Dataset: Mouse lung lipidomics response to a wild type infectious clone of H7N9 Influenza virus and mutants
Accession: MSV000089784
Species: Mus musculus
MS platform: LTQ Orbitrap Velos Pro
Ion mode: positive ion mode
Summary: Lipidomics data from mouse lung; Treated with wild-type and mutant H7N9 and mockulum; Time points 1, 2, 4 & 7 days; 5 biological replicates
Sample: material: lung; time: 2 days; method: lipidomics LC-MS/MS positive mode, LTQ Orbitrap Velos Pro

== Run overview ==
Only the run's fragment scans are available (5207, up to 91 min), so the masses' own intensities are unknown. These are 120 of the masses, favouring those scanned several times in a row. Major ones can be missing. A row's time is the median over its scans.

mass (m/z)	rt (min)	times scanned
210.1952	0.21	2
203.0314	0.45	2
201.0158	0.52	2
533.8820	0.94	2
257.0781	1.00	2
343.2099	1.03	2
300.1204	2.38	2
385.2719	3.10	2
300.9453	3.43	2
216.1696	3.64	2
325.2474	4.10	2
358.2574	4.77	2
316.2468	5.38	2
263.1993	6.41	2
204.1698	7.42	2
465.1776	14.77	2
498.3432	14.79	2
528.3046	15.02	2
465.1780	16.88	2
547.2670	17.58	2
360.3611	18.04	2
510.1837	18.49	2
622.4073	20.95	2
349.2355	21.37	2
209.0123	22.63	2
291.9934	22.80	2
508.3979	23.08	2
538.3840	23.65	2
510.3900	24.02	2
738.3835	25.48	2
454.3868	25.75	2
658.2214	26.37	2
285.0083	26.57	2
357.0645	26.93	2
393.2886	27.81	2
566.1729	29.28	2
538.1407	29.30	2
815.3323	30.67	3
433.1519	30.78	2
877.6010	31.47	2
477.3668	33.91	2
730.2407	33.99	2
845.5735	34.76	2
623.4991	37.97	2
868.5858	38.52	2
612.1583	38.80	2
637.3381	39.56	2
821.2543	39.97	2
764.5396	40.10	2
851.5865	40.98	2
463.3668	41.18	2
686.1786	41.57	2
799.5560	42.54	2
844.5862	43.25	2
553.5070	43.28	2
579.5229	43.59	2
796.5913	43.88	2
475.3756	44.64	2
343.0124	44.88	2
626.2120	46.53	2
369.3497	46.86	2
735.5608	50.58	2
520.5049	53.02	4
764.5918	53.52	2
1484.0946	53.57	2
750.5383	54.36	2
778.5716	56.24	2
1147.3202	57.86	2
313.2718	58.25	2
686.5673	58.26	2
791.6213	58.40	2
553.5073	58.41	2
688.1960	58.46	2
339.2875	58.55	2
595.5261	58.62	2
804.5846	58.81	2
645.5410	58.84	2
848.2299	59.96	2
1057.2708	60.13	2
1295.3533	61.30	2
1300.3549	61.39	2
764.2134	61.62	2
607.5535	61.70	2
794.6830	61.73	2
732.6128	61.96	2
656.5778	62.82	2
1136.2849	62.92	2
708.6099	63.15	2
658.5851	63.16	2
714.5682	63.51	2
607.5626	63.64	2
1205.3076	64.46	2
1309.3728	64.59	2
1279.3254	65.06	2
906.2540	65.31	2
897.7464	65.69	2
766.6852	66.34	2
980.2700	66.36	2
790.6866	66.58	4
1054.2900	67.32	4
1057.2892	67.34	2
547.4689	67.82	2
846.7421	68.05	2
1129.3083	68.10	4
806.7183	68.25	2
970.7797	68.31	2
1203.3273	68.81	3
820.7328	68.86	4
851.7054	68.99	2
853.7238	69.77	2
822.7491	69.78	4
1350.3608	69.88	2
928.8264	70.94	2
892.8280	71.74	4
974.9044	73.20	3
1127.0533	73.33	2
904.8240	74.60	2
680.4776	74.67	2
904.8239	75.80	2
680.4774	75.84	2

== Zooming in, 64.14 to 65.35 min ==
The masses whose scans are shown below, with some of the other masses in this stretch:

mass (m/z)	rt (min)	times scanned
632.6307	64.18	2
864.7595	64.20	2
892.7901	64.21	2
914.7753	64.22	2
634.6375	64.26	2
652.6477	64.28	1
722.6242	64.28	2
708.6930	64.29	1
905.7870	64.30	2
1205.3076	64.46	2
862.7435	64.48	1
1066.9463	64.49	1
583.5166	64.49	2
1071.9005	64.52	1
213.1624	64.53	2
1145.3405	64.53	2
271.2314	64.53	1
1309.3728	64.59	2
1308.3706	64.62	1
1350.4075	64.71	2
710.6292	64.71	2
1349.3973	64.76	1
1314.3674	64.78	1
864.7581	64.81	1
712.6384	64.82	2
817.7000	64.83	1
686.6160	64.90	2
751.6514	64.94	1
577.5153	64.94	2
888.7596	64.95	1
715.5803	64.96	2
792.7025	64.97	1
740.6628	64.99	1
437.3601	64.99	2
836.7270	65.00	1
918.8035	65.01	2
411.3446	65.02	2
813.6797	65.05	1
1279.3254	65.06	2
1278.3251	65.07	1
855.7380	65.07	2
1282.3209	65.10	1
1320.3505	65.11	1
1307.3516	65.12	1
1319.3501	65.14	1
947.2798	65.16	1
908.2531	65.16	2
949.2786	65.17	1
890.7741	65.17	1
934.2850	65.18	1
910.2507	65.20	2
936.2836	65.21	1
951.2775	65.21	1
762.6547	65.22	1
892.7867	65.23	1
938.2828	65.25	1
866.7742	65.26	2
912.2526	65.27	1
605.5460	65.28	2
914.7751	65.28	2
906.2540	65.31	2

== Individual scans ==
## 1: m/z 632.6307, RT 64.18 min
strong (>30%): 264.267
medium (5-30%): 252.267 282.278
Level 3: Cer 18:1;O2/24:0 | C42H83NO3 | [M+H-H2O]+.
Peak formulas, by exact mass: 252.267 C17H34N+; 264.267 C18H34N+; 282.278 C18H36NO+

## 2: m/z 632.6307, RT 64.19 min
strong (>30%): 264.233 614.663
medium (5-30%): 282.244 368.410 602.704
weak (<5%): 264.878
The ion is C42H82NO2+. A better scan would help confirm this. Much of the strong signal is not assigned to this ion.

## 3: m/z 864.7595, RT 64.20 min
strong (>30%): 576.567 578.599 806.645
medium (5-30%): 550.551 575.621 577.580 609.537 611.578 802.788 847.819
Best ion formula, uncertain: C53H102NO7+. This ion alone may not settle the call.

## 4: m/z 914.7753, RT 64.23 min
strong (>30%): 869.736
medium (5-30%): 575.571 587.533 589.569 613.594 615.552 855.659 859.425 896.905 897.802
Best ion formula, uncertain: C57H104NO7+. Much of the strong signal is not assigned to this ion.

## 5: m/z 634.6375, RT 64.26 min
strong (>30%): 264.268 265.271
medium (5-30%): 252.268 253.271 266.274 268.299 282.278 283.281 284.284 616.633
Best ion formula, uncertain: C42H82NO2+. What was isolated is the M+2 isotope of that ion.

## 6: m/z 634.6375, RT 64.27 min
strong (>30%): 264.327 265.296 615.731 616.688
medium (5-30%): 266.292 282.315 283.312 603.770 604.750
Best ion formula, uncertain: C42H82NO2+. What was isolated is the M+2 isotope of that ion.

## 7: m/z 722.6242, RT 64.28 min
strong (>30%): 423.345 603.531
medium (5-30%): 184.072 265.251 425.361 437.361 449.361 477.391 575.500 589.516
[M+NH4]+ of TG 41:2, C44H80O6 (rule-based lipid annotation).
Peak formulas, by exact mass: 265.251 C18H33O+; 423.345 C26H47O4+; 425.361 C26H49O4+; 437.361 C27H49O4+; 449.361 C28H49O4+; 477.391 C30H53O4+; 575.500 C37H67O4+ loss of C7H17NO2; 589.516 C38H69O4+ loss of C6H15NO2; 603.531 C39H71O4+ loss of C5H13NO2

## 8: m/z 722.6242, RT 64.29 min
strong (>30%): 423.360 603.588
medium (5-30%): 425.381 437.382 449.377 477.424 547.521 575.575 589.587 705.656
The ion is C44H84NO6+. A better scan would help confirm this. Much of the strong signal is not assigned to this ion.

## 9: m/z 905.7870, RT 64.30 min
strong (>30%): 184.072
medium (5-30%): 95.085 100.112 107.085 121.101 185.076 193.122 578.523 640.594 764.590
Small ions: 121.101 C9H13+, 107.085 C8H11+, 100.112 C6H14N+, 95.085 C7H11+.

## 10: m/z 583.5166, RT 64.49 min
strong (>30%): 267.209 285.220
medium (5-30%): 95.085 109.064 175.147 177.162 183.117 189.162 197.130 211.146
Candidate ion formulas, none certain: C38H67N2O2+ 0.72. Top candidate: [M+H]+ of C38H66N2O2. Under C38H67N2O2+: peaks explained: 285.220 C20H29O+, 267.209 C20H27+, 211.146 C16H19+, 189.162 C14H21+, 183.117 C14H15+, 175.147 C13H19+, 109.064 C7H9O+, 95.085 C7H11+.

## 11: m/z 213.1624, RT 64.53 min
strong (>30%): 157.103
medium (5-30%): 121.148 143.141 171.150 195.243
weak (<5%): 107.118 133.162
The ion is C16H21+. A better scan would help confirm this. Much of the strong signal is not assigned to this ion.

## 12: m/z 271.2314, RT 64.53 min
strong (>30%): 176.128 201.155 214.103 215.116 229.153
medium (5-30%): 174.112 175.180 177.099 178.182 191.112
Unknown.

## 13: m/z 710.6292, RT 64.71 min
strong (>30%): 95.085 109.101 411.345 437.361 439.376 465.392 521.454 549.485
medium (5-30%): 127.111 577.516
Lipid: TG 40:1 (C43H80O6, [M+NH4]+).
Peak formulas, by exact mass: 95.085 C7H11+; 109.101 C8H13+; 127.111 C8H15O+; 411.345 C25H47O4+; 437.361 C27H49O4+; 439.376 C27H51O4+; 465.392 C29H53O4+; 521.454 C33H61O4+ loss of C10H23NO2; 549.485 C35H65O4+ loss of C8H19NO2; 577.516 C37H69O4+ loss of C6H15NO2

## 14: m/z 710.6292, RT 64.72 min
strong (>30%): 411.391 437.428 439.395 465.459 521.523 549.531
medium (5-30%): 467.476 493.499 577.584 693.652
The ion is C43H84NO6+. A better scan would help confirm this. Much of the strong signal is not assigned to this ion.

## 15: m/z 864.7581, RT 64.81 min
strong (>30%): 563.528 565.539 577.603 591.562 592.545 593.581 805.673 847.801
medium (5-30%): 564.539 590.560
Best ion formula, uncertain: C53H102NO7+. This ion alone may not settle the call.

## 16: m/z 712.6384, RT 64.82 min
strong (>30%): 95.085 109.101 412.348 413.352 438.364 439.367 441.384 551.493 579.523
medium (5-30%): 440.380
Best ion formula, uncertain: C43H86NO6+.

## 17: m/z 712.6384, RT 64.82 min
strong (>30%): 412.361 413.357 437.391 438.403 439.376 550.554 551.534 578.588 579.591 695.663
Best ion formula, uncertain: C43H86NO6+. (p = 0.59).
Peak formulas, by exact mass: 439.376 C27H51O4+; 550.554 C36H72NO2+ loss of C7H14O4

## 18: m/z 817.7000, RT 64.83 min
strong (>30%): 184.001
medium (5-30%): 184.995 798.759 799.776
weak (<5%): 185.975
Best ion formula, uncertain: C47H96N2O6P+. What was isolated is the M+2 isotope of that ion.

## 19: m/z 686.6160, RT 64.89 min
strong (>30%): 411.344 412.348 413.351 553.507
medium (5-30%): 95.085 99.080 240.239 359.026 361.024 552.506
Small ions: 99.080 C6H11O+, 95.085 C7H11+.

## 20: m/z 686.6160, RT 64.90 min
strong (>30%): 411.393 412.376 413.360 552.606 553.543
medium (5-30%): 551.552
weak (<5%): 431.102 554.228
Best ion formula, uncertain: C41H82NO6+. What was isolated is the M+2 isotope of that ion. (p = 0.61)

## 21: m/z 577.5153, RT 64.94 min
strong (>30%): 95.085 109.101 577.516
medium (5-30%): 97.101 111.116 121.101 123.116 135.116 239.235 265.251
The ion is C37H69O4+. (p = 1.00). Likely class: Glycerolipids.
Peak formulas, by exact mass: 95.085 C7H11+; 97.101 C7H13+; 109.101 C8H13+; 111.116 C8H15+; 121.101 C9H13+; 123.116 C9H15+; 135.116 C10H15+; 239.235 C16H31O+; 265.251 C18H33O+; 577.516 C37H69O4+ (precursor)

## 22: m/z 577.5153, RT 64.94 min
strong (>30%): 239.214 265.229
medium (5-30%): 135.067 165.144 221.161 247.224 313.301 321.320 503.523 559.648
The ion is C37H69O4+. A better scan would help confirm this. Much of the strong signal is not assigned to this ion.

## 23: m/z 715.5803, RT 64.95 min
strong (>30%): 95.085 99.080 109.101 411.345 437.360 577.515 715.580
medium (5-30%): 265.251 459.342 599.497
Likely formula C43H80O6 ([M+Na]+, ion C43H80NaO6+). (p = 0.98). Likely class: Glycerolipids.
Peak formulas, by exact mass: 95.085 C7H11+; 99.080 C6H11O+; 109.101 C8H13+; 265.251 C18H33O+; 459.342 C27H48NaO4+; 599.497 C37H68NaO4+ loss of C6H12O2; 715.580 C43H80NaO6+ (precursor)

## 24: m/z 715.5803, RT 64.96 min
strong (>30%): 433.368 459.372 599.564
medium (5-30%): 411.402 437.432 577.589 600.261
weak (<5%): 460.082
The ion is C43H80NaO6+. A better scan would help confirm this.

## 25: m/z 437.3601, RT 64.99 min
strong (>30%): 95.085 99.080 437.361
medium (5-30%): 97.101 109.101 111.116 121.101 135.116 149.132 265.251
The ion is C27H49O4+. (p = 0.99).
Peak formulas, by exact mass: 95.085 C7H11+; 97.101 C7H13+; 99.080 C6H11O+; 109.101 C8H13+; 111.116 C8H15+; 121.101 C9H13+; 135.116 C10H15+; 149.132 C11H17+; 265.251 C18H33O+ loss of C9H16O3; 437.361 C27H49O4+ (precursor)

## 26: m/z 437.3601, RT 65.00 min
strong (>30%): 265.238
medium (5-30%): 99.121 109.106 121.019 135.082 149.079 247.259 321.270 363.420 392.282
The ion is C27H49O4+. A better scan would help confirm this.

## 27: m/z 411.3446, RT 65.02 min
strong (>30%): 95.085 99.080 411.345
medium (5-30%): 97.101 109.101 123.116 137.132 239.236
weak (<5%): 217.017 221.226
The ion is C25H47O4+. (p = 0.97).
Peak formulas, by exact mass: 95.085 C7H11+; 97.101 C7H13+; 99.080 C6H11O+; 109.101 C8H13+; 123.116 C9H15+; 137.132 C10H17+; 221.226 C16H29+ loss of C9H18O4; 239.236 C16H31O+ loss of C9H16O3; 411.345 C25H47O4+ (precursor)

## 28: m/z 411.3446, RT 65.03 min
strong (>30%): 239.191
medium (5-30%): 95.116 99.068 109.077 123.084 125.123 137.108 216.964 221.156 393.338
The ion is C25H47O4+. A better scan would help confirm this. Much of the strong signal is not assigned to this ion.

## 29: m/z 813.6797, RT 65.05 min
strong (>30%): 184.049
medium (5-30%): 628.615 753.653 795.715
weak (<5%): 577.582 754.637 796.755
Likely the lipid SM 42:2;O2 (C47H93N2O6P, [M+H]+). A better scan would help confirm this. (p = 0.71).
Peak formulas, by exact mass: 753.653 C46H90O5P+ loss of CH4N2O

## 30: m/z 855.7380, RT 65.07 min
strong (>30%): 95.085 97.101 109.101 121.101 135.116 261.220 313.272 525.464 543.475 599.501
Likely formula C55H98O6 ([M+H]+, ion C55H99O6+). (p = 0.90). Likely class: Glycerolipids.
Peak formulas, by exact mass: 95.085 C7H11+; 97.101 C7H13+; 109.101 C8H13+; 121.101 C9H13+; 135.116 C10H15+; 261.220 C18H29O+; 313.272 C19H37O3+; 525.464 C36H61O2+; 543.475 C36H63O3+; 599.501 C39H67O4+

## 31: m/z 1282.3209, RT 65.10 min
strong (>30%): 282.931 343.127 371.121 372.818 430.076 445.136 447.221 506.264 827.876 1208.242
Best ion formula, uncertain: C63H58Cl2N9O17+. (p = 0.70).
Peak formulas, by exact mass: 1208.242 C60H48Cl2N7O17+ loss of C3H10N2

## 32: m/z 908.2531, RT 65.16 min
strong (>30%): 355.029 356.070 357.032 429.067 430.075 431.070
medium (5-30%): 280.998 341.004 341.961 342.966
Likely siloxane background ion. A better scan would help confirm this. (p = 0.93)

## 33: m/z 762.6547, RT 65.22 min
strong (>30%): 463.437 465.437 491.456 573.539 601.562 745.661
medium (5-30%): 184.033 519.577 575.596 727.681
The ion is C47H88NO6+. A better scan would help confirm this.

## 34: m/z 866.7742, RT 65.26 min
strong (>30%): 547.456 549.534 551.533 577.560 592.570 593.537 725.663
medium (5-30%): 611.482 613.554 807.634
Best ion formula, uncertain: C53H104NO7+. The call may need more than this one scan.

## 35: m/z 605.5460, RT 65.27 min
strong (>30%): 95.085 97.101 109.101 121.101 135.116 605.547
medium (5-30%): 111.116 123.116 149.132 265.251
Likely formula C39H74O5 ([M+H-H2O]+, ion C39H73O4+). (p = 0.95). Likely class: Glycerolipids.
Peak formulas, by exact mass: 95.085 C7H11+; 97.101 C7H13+; 109.101 C8H13+; 111.116 C8H15+; 121.101 C9H13+; 123.116 C9H15+; 135.116 C10H15+; 149.132 C11H17+; 265.251 C18H33O+; 605.547 C39H73O4+ (precursor)

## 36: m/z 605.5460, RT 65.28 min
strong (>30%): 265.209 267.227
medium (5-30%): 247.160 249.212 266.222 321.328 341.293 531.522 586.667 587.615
The ion is C39H73O4+. A better scan would help confirm this. Much of the strong signal is not assigned to this ion.

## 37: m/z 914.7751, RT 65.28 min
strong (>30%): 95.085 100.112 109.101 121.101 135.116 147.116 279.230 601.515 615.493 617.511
The ion is C57H104NO7+. (p = 0.98). Likely class: Glycerolipids.
Peak formulas, by exact mass: 95.085 C7H11+; 109.101 C8H13+; 121.101 C9H13+; 135.116 C10H15+; 147.116 C11H15+; 279.230 C18H31O2+; 601.515 C39H69O4+; 615.493 C39H67O5+; 617.511 C39H69O5+

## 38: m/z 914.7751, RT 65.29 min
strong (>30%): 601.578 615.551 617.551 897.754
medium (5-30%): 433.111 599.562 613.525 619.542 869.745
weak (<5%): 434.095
Best ion formula, uncertain: C57H104NO7+. (p = 0.59).
Peak formulas, by exact mass: 599.562 C40H73NO2+•; 601.578 C40H75NO2+•; 615.551 C37H75O6+; 617.551 C40H73O4+; 869.745 C55H99NO6+•; 897.754 C57H101O7+ loss of NH3

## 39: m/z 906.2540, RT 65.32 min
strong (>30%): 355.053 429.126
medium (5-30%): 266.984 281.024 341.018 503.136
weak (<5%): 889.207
Likely siloxane background ion. A better scan would help confirm this. (p = 0.93)

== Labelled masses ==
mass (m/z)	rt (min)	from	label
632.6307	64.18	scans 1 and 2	Cer 18:1;O2/24:0, C42H83NO3 [M+H-H2O]+
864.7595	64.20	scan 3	tentatively C53H102NO7+
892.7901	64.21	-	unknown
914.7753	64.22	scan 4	tentatively C57H104NO7+ (the spectrum may be mixed)
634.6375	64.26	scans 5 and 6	perhaps an isotope peak of C42H82NO2+
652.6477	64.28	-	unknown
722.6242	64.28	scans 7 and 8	TG 41:2, C44H80O6 [M+NH4]+
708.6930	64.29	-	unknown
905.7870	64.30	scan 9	unknown
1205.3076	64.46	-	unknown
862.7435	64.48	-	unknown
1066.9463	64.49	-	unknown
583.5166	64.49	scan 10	unknown
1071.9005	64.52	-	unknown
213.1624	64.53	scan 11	probably C16H21+ (the spectrum may be mixed)
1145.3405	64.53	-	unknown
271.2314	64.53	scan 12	unknown
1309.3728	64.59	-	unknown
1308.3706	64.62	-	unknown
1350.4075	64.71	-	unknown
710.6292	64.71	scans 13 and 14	TG 40:1, C43H80O6 [M+NH4]+
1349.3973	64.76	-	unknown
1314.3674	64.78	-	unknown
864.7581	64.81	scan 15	tentatively C53H102NO7+
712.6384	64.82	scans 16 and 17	tentatively C43H86NO6+
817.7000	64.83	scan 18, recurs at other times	perhaps an isotope peak of C47H96N2O6P+ (perhaps background, or a peak's tail)
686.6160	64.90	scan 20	perhaps an isotope peak of C41H82NO6+
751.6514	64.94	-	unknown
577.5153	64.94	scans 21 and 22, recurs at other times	C37H69O4+ (perhaps background, or a peak's tail)
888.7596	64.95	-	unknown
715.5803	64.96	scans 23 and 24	probably C43H80O6 [M+Na]+
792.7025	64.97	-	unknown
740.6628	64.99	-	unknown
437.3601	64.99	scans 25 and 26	C27H49O4+
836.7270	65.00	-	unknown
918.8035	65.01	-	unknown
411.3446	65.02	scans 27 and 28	C25H47O4+
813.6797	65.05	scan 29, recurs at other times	likely SM 42:2;O2, C47H93N2O6P [M+H]+ (perhaps background, or a peak's tail)
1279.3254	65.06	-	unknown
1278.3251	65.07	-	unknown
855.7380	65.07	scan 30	probably C55H98O6 [M+H]+
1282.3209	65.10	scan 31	tentatively C63H58Cl2N9O17+
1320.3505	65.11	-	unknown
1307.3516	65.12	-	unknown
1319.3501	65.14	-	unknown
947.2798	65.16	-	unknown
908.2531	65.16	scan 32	probably a siloxane background ion
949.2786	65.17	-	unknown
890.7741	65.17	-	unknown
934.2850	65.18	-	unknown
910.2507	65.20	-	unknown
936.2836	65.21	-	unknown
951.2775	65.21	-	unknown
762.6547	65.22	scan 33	probably C47H88NO6+
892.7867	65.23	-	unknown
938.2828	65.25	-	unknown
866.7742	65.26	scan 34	tentatively C53H104NO7+
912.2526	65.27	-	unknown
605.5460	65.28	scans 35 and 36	probably C39H74O5 [M+H-H2O]+
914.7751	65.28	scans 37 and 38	C57H104NO7+
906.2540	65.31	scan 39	probably a siloxane background ion